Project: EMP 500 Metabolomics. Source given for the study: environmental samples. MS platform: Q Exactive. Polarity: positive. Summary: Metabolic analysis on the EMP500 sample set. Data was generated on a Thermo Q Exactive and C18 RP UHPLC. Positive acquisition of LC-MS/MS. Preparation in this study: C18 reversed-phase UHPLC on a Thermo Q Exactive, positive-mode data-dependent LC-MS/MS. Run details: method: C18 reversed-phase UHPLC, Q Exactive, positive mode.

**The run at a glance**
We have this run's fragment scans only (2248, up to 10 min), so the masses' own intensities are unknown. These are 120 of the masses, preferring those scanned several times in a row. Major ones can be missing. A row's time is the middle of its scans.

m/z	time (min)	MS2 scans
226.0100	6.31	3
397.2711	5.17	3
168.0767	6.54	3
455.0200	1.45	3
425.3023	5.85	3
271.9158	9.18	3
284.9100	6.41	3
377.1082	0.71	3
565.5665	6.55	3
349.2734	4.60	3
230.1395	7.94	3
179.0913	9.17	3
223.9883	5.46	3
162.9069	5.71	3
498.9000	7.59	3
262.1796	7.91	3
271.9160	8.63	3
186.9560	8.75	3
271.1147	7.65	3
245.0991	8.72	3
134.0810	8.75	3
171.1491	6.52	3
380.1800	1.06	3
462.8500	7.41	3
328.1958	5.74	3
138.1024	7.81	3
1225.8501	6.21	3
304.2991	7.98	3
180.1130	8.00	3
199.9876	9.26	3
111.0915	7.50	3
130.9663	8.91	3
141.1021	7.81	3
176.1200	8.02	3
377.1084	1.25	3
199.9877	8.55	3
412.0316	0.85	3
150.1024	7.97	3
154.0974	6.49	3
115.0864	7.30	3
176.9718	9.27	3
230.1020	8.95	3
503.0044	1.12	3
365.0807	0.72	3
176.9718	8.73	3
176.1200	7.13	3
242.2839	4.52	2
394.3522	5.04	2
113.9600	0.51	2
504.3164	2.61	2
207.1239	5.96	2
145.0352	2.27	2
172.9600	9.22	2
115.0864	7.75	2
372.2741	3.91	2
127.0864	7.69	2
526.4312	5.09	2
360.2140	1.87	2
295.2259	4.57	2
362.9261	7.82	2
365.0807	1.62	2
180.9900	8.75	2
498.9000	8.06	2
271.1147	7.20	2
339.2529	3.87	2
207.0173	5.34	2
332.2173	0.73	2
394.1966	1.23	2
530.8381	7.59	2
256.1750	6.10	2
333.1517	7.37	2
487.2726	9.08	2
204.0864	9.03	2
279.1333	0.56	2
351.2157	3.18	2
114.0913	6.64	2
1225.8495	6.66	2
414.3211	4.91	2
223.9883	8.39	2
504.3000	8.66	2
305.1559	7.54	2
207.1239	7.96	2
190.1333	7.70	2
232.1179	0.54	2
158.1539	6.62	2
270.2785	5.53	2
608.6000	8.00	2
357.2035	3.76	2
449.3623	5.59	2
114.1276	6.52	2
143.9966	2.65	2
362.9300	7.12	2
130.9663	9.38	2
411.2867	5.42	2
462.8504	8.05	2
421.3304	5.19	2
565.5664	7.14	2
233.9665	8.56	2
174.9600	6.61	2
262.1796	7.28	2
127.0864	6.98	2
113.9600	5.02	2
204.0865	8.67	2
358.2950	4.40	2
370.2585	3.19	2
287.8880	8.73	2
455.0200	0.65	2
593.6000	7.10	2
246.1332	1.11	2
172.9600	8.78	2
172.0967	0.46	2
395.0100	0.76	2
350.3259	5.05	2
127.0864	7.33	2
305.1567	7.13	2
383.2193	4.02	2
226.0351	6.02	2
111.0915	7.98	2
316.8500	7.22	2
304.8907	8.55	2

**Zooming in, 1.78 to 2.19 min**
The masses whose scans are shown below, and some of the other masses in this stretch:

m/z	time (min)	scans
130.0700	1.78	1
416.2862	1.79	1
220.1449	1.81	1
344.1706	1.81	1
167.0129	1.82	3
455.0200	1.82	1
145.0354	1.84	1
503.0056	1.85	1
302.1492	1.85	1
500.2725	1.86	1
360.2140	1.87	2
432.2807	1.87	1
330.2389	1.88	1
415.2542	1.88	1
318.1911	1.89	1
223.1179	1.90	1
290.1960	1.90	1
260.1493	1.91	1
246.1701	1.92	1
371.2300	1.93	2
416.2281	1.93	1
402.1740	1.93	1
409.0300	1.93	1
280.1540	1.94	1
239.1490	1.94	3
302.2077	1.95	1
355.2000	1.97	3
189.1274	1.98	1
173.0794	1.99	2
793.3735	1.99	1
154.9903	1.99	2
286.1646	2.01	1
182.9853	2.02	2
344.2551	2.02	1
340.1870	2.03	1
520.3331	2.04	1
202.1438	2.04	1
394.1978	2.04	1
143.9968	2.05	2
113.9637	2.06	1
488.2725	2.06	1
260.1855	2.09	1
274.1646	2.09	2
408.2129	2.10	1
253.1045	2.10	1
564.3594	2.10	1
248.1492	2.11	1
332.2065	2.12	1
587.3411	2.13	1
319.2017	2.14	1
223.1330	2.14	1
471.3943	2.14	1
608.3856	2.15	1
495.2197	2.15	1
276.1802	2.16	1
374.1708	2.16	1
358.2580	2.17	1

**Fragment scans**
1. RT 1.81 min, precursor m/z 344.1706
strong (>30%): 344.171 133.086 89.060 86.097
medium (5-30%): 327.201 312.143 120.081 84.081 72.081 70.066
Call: Tentative formulas, best first: C16H26NO7+, score 0.70. Under C16H26NO7+: assigned product ions: 133.086 C6H13O3+, 89.060 C4H9O2+, 86.097 C5H12N+, 70.066 C4H8N+.

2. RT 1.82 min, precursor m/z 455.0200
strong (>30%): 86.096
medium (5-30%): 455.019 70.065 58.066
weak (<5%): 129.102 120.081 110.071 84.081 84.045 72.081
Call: Low-mass fragments fit 86.096 C5H12N+, 70.065 C4H8N+, 58.066 C3H8N+. Possible markers: 86.096 (leucine or isoleucine immonium).

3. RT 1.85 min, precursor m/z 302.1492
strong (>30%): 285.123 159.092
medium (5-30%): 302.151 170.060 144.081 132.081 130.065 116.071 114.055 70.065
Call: Assigned ions: 285.123 C16H17N2O3+, 170.060 C11H8NO+, 159.092 C10H11N2+, 144.081 C10H10N+, 132.081 C9H10N+. [M+H]+ of C16H19N3O3. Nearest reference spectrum trp-pro, NC(Cc1c[nH]c2ccccc12)C(=O)N1CCCC1C(=O)O; the fit is partial, so an isomer is as likely. Compound class: Organic acids and derivatives > Carboxylic acids and derivatives.

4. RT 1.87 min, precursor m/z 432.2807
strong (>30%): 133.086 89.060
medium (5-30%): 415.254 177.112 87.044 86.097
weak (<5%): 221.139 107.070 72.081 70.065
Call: Neutral losses: NH3 to 415.254. Fragments: 133.086 C6H13O3+, 89.060 C4H9O2+. [M+NH4]+ of C18H38O10, probably Nonaethylene glycol, OCCOCCOCCOCCOCCOCCOCCOCCOCCO. Class: Organooxygen compounds.
Chance of each structure for C18H38O10 [M+NH4]+:
  Nonaethylene glycol, OCCOCCOCCOCCOCCOCCOCCOCCOCCO 0.87
  other 0.13

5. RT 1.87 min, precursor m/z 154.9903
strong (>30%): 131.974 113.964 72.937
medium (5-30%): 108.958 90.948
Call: Likely inorganic or metal-containing ion.

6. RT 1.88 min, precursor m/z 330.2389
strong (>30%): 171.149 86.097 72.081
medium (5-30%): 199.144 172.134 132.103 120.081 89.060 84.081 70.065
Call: Assigned product ions: 199.144 C10H19N2O2+, 171.149 C9H19N2O+, 86.097 C5H12N+, 72.081 C4H10N+. C16H32N3O4+; most likely C16H31N3O4 as [M+H]+. No structure assigned.
Chance of each structure for C16H31N3O4 [M+H]+:
  Val-Val-Leu, CC(C)CC(NC(=O)C(NC(=O)C(N)C(C)C)C(C)C)C(=O)O 0.29
  Val-Val-Ile, CCC(C)C(NC(=O)C(NC(=O)C(N)C(C)C)C(C)C)C(=O)O 0.18
  other 0.53

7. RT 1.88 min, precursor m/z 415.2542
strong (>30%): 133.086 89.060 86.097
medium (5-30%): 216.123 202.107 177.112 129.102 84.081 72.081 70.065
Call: Low-mass fragments fit 89.060 C4H9O2+, 86.097 C5H12N+, 84.081 C5H10N+, 72.081 C4H10N+, 70.065 C4H8N+. Possible markers: 89.060 (polyethylene glycol unit), 86.097 (leucine or isoleucine immonium), 70.065 (proline immonium). Tentative formulas, best first: C19H35N4O6+, score 0.16.

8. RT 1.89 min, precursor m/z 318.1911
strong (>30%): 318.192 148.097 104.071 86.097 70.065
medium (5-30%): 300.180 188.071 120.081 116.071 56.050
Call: Peaks explained: 148.097 C6H14NO3+, 104.071 C4H10NO2+, 86.097 C5H12N+. Best ion formula, uncertain: C15H28NO6+.

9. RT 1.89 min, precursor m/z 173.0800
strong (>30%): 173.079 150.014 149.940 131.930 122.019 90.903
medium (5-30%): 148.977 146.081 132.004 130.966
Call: No annotation.

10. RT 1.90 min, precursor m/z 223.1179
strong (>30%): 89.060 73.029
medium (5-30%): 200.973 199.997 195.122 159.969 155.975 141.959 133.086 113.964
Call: Assigned product ions: 195.122 C8H19O5+, 133.086 C6H13O3+, 89.060 C4H9O2+, 73.029 C3H5O2+. Tentatively 2-[2-[2-(2-hydroxyethoxy)ethoxy]ethoxy]ethyl formate, O=COCCOCCOCCOCCO (C9H18O6, [M+H]+). Class: Carboxylic acids and derivatives.
Chance of each structure for C9H18O6 [M+H]+:
  2-[2-[2-(2-hydroxyethoxy)ethoxy]ethoxy]ethyl formate, O=COCCOCCOCCOCCO 0.50
  other 0.50

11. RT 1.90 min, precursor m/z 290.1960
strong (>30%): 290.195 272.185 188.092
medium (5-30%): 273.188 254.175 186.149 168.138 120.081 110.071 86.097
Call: Peaks explained: 272.185 C14H26NO4+, 254.175 C14H24NO3+, 188.092 C8H14NO4+, 168.138 C10H18NO+. C14H28NO5+; most likely C14H27NO5 as [M+H]+. No structure assigned.

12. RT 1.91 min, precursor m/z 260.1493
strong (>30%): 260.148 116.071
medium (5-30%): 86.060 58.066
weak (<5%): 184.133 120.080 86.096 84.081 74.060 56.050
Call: Fragments: 116.071 C5H10NO2+, 58.066 C3H8N+. C12H22NO5+; most likely C12H21NO5 as [M+H]+. No structure assigned.

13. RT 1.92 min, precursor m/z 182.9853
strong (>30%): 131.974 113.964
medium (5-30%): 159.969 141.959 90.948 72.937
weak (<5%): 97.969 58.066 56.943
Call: Likely inorganic or metal-containing ion.

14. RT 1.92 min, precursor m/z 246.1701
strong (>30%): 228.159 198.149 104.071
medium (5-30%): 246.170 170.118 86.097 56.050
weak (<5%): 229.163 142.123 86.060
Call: Assigned product ions: 228.159 C12H22NO3+, 198.149 C11H20NO2+, 170.118 C9H16NO2+, 104.071 C4H10NO2+, 86.097 C5H12N+, 56.050 C3H6N+. Best ion formula, uncertain: C12H24NO4+.

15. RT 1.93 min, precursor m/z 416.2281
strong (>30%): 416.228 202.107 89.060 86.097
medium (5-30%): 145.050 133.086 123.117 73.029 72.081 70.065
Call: C20H34NO8+; most likely C20H33NO8 as [M+H]+. No structure assigned. A better scan would help confirm this.

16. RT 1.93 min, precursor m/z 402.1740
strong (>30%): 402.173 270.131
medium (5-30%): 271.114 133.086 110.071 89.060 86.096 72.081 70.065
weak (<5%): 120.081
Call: Low-mass fragments fit 120.081 C8H10N+, 89.060 C4H9O2+, 86.096 C5H12N+, 72.081 C4H10N+, 70.065 C4H8N+. Possible markers: 89.060 (polyethylene glycol unit), 86.096 (leucine or isoleucine immonium), 70.065 (proline immonium).

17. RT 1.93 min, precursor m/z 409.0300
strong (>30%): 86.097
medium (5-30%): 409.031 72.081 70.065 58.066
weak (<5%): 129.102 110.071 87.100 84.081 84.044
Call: Tentative formulas, best first: C11H15N4O9P2+, score 0.67. If right, neutral C11H14N4O9P2, [M+H]+. Under C11H15N4O9P2+: assigned product ions: 86.097 C5H12N+, 72.081 C4H10N+, 70.065 C4H8N+, 58.066 C3H8N+.

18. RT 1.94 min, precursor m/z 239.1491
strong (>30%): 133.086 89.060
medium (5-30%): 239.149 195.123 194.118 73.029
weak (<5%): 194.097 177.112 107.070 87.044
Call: Assigned ions: 133.086 C6H13O3+, 89.060 C4H9O2+, 73.029 C3H5O2+. [M+H]+ of C10H22O6, probably pentaethylene glycol, OCCOCCOCCOCCOCCO. Class: Organooxygen compounds.
Chance of each structure for C10H22O6 [M+H]+:
  pentaethylene glycol, OCCOCCOCCOCCOCCO 0.87
  other 0.13

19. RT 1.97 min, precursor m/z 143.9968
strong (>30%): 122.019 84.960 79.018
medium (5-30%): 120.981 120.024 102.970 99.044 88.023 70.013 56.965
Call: Likely inorganic or metal-containing ion. A better scan would help confirm this.

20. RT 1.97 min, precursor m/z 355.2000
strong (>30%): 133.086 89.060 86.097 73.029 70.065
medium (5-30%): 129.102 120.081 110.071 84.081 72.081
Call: Low-mass fragments fit 133.086 C6H13O3+, 89.060 C4H9O2+, 86.097 C5H12N+, 73.029 C3H5O2+, 70.065 C4H8N+. Possible markers: 133.086 (polyethylene glycol unit), 89.060 (polyethylene glycol unit), 86.097 (leucine or isoleucine immonium).

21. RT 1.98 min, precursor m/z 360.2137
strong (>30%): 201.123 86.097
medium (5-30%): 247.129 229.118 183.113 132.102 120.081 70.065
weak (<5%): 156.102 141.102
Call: Assigned product ions: 247.129 C10H19N2O5+, 229.118 C10H17N2O4+, 201.123 C9H17N2O3+, 183.113 C9H15N2O2+, 132.102 C6H14NO2+, 86.097 C5H12N+. C16H30N3O6+; most likely C16H29N3O6 as [M+H]+. No structure assigned.
Chance of each structure for C16H29N3O6 [M+H]+:
  Ile-Asp-Ile, CCC(C)C(N)C(=O)NC(CC(=O)O)C(=O)NC(C(=O)O)C(C)CC 0.13
  Leu-Asp-Ile, CCC(C)C(NC(=O)C(CC(=O)O)NC(=O)C(N)CC(C)C)C(=O)O 0.08
  Ile-Asp-Leu, CCC(C)C(N)C(=O)NC(CC(=O)O)C(=O)NC(CC(C)C)C(=O)O 0.06
  Leu-Asp-Leu, CC(C)CC(N)C(=O)NC(CC(=O)O)C(=O)NC(CC(C)C)C(=O)O 0.06
  other 0.67

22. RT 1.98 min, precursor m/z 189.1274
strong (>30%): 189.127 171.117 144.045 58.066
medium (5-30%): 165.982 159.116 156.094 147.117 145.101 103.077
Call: Neutral losses: H2O to 171.117, CH2O to 159.116, C2H2O to 147.117. Low-mass fragments fit 171.117 C13H15+, 159.116 C12H15+, 147.117 C11H15+, 145.101 C11H13+.

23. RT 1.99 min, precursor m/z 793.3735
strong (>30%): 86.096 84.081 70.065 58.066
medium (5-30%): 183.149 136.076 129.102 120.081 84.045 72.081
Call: Low-mass fragments fit 129.102 C6H13N2O+, 86.096 C5H12N+, 84.081 C5H10N+, 70.065 C4H8N+, 58.066 C3H8N+. Possible markers: 86.096 (leucine or isoleucine immonium), 84.081 (lysine or pipecolate immonium), 70.065 (proline immonium).

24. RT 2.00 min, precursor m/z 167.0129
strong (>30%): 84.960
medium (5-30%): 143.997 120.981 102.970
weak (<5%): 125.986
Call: Likely inorganic or metal-containing ion.

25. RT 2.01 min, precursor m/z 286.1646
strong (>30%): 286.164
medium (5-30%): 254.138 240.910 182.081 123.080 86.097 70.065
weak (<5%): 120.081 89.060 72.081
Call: Neutral losses: CH4O to 254.138. Peaks explained: 254.138 C13H20NO4+, 182.081 C9H12NO3+, 123.080 C8H11O+, 86.097 C5H12N+. Best ion formula, uncertain: C14H24NO5+.
Chance of each structure for C14H23NO5 [M+H]+:
  COCCCC(C(=O)O)N1C(=O)CC(C)(C(C)C)C1=O 0.11
  other 0.89

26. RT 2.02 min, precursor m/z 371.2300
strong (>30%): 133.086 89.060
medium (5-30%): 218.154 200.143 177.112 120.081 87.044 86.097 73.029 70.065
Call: Low-mass fragments fit 120.081 C8H10N+, 89.060 C4H9O2+, 86.097 C5H12N+, 73.029 C3H5O2+, 70.065 C4H8N+. Possible markers: 89.060 (polyethylene glycol unit), 86.097 (leucine or isoleucine immonium), 70.065 (proline immonium).

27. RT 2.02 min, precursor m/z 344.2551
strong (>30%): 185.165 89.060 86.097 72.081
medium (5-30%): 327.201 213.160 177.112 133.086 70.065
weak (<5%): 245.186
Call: Assigned ions: 185.165 C10H21N2O+, 86.097 C5H12N+. C17H34N3O4+; most likely C17H33N3O4 as [M+H]+. No structure assigned. Class: Polypeptides.
Chance of each structure for C17H33N3O4 [M+H]+:
  Val-Ile-Ile, CCC(C)C(NC(=O)C(NC(=O)C(N)C(C)C)C(C)CC)C(=O)O 0.06
  Val-Ile-Leu, CCC(C)C(NC(=O)C(N)C(C)C)C(=O)NC(CC(C)C)C(=O)O 0.04
  Val-Leu-Ile, CCC(C)C(NC(=O)C(CC(C)C)NC(=O)C(N)C(C)C)C(=O)O 0.03
  other 0.87

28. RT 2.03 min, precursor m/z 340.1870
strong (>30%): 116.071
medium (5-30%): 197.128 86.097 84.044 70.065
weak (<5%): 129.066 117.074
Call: Fragments: 197.128 C10H17N2O2+, 116.071 C5H10NO2+, 70.065 C4H8N+. Tentatively CCC(C)C(NC(=O)C1CCC(=O)N1)C(=O)N1CCCC1C(=O)O or a related isomer (C16H25N3O5, [M+H]+).

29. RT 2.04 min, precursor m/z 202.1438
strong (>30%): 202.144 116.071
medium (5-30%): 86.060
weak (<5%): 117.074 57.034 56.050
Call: Best ion formula, uncertain: C10H20NO3+. A better scan would help confirm this.

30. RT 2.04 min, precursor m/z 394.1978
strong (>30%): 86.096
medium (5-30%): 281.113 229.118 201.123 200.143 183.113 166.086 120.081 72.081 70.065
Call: Assigned ions: 120.081 C8H10N+, 86.096 C5H12N+. C19H28N3O6+; most likely C19H27N3O6 as [M+H]+. No structure assigned.

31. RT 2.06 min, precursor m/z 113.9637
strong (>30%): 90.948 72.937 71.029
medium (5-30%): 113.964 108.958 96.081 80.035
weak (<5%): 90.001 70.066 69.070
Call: Probably not a sample metabolite as such: iron adduct ion, FeC2H4NO+.

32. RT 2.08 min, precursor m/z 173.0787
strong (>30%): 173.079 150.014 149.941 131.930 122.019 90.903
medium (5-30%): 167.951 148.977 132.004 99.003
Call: Best ion formula, uncertain: C6H14NaO4+. A better scan would help confirm this. Some main peaks are unassigned, so the spectrum may be mixed.

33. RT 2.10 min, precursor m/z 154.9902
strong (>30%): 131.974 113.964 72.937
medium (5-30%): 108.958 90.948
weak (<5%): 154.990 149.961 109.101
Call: Likely inorganic or metal-containing ion.

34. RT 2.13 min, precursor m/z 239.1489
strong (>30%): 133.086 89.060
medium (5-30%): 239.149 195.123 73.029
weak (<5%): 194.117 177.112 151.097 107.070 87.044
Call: Peaks explained: 195.123 C8H19O5+, 133.086 C6H13O3+, 89.060 C4H9O2+, 87.044 C4H7O2+, 73.029 C3H5O2+. [M+H]+ of C10H22O6, probably pentaethylene glycol, OCCOCCOCCOCCOCCO. Class: Organooxygen compounds.
Chance of each structure for C10H22O6 [M+H]+:
  pentaethylene glycol, OCCOCCOCCOCCOCCO 0.88
  other 0.12

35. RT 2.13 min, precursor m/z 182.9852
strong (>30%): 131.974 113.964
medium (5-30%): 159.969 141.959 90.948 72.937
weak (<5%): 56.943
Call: Likely inorganic or metal-containing ion.

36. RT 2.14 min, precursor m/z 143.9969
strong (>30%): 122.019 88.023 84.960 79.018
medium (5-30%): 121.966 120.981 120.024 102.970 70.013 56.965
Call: Low-mass fragments fit 79.018 C5H3O+.

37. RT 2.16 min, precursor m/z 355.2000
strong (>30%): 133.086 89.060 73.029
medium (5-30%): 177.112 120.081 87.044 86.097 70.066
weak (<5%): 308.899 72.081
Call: Low-mass fragments fit 120.081 C8H10N+, 89.060 C4H9O2+, 86.097 C5H12N+, 73.029 C3H5O2+, 70.066 C4H8N+. Possible markers: 89.060 (polyethylene glycol unit), 86.097 (leucine or isoleucine immonium).

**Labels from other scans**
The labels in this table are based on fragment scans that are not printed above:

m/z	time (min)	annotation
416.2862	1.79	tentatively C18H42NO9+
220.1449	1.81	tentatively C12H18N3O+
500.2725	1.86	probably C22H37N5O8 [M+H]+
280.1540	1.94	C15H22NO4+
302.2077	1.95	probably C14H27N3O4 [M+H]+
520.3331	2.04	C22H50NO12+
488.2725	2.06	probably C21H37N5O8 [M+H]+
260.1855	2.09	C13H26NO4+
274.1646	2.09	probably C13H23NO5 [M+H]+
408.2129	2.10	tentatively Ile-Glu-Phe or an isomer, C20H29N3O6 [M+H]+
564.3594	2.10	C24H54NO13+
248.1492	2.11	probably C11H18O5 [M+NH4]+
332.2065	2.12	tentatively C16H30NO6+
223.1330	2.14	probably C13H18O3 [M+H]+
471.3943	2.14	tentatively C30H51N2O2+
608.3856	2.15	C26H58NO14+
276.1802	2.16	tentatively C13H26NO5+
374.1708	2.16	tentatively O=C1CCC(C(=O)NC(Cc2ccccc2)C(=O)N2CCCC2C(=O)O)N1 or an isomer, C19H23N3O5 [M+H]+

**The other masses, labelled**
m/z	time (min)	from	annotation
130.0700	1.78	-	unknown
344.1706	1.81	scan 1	unknown
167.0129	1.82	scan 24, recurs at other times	probably an inorganic or metal-containing ion (perhaps background, or a peak's tail)
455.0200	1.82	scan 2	unknown
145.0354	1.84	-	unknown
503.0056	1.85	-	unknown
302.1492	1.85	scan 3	tentatively trp-pro or an isomer, C16H19N3O3 [M+H]+
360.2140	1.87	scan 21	probably C16H29N3O6 [M+H]+
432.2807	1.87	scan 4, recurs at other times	likely Nonaethylene glycol, C18H38O10 [M+NH4]+, usually a lab contaminant (perhaps background, or a peak's tail)
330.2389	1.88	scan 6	probably C16H31N3O4 [M+H]+
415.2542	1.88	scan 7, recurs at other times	unknown (perhaps background, or a peak's tail)
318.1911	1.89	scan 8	tentatively C15H28NO6+
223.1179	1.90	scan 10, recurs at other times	tentatively 2-[2-[2-(2-hydroxyethoxy)ethoxy]ethoxy]ethyl formate, C9H18O6 [M+H]+, usually a lab contaminant (perhaps background, or a peak's tail)
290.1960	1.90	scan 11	probably C14H27NO5 [M+H]+
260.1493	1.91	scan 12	probably C12H21NO5 [M+H]+
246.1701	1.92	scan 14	tentatively C12H24NO4+
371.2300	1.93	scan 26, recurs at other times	unknown (perhaps background, or a peak's tail)
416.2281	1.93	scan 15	probably C20H33NO8 [M+H]+
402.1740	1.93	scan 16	unknown
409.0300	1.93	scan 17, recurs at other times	unknown (perhaps background, or a peak's tail)
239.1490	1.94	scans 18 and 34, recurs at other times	likely pentaethylene glycol, C10H22O6 [M+H]+, usually a lab contaminant (perhaps background, or a peak's tail)
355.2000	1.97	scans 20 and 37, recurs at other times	unknown (perhaps background, or a peak's tail)
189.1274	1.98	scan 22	unknown
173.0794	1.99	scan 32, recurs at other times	tentatively C6H14NaO4+ (the spectrum may be mixed) (perhaps background, or a peak's tail)
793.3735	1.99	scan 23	unknown
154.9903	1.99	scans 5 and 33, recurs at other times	probably an inorganic or metal-containing ion (perhaps background, or a peak's tail)
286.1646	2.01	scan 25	tentatively C14H24NO5+
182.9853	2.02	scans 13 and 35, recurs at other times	probably an inorganic or metal-containing ion (perhaps background, or a peak's tail)
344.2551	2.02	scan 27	probably C17H33N3O4 [M+H]+
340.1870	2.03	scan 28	tentatively CCC(C)C(NC(=O)C1CCC(=O)N1)C(=O)N1CCCC1C(=O)O or an isomer, C16H25N3O5 [M+H]+
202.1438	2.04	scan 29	tentatively C10H20NO3+
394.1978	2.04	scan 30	probably C19H27N3O6 [M+H]+
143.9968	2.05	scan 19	probably an inorganic or metal-containing ion
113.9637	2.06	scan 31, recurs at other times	probably an iron adduct ion (perhaps background, or a peak's tail)
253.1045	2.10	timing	probably [M+Na]+ of the molecule that gives 248.1492 (C11H18O5)
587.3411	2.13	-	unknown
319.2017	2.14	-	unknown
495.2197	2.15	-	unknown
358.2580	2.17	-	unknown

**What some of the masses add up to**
- At 2.11 min, 2 masses probably come from one molecule, C11H18O5: 248.1492 [M+NH4]+ and 253.1045 [M+Na]+.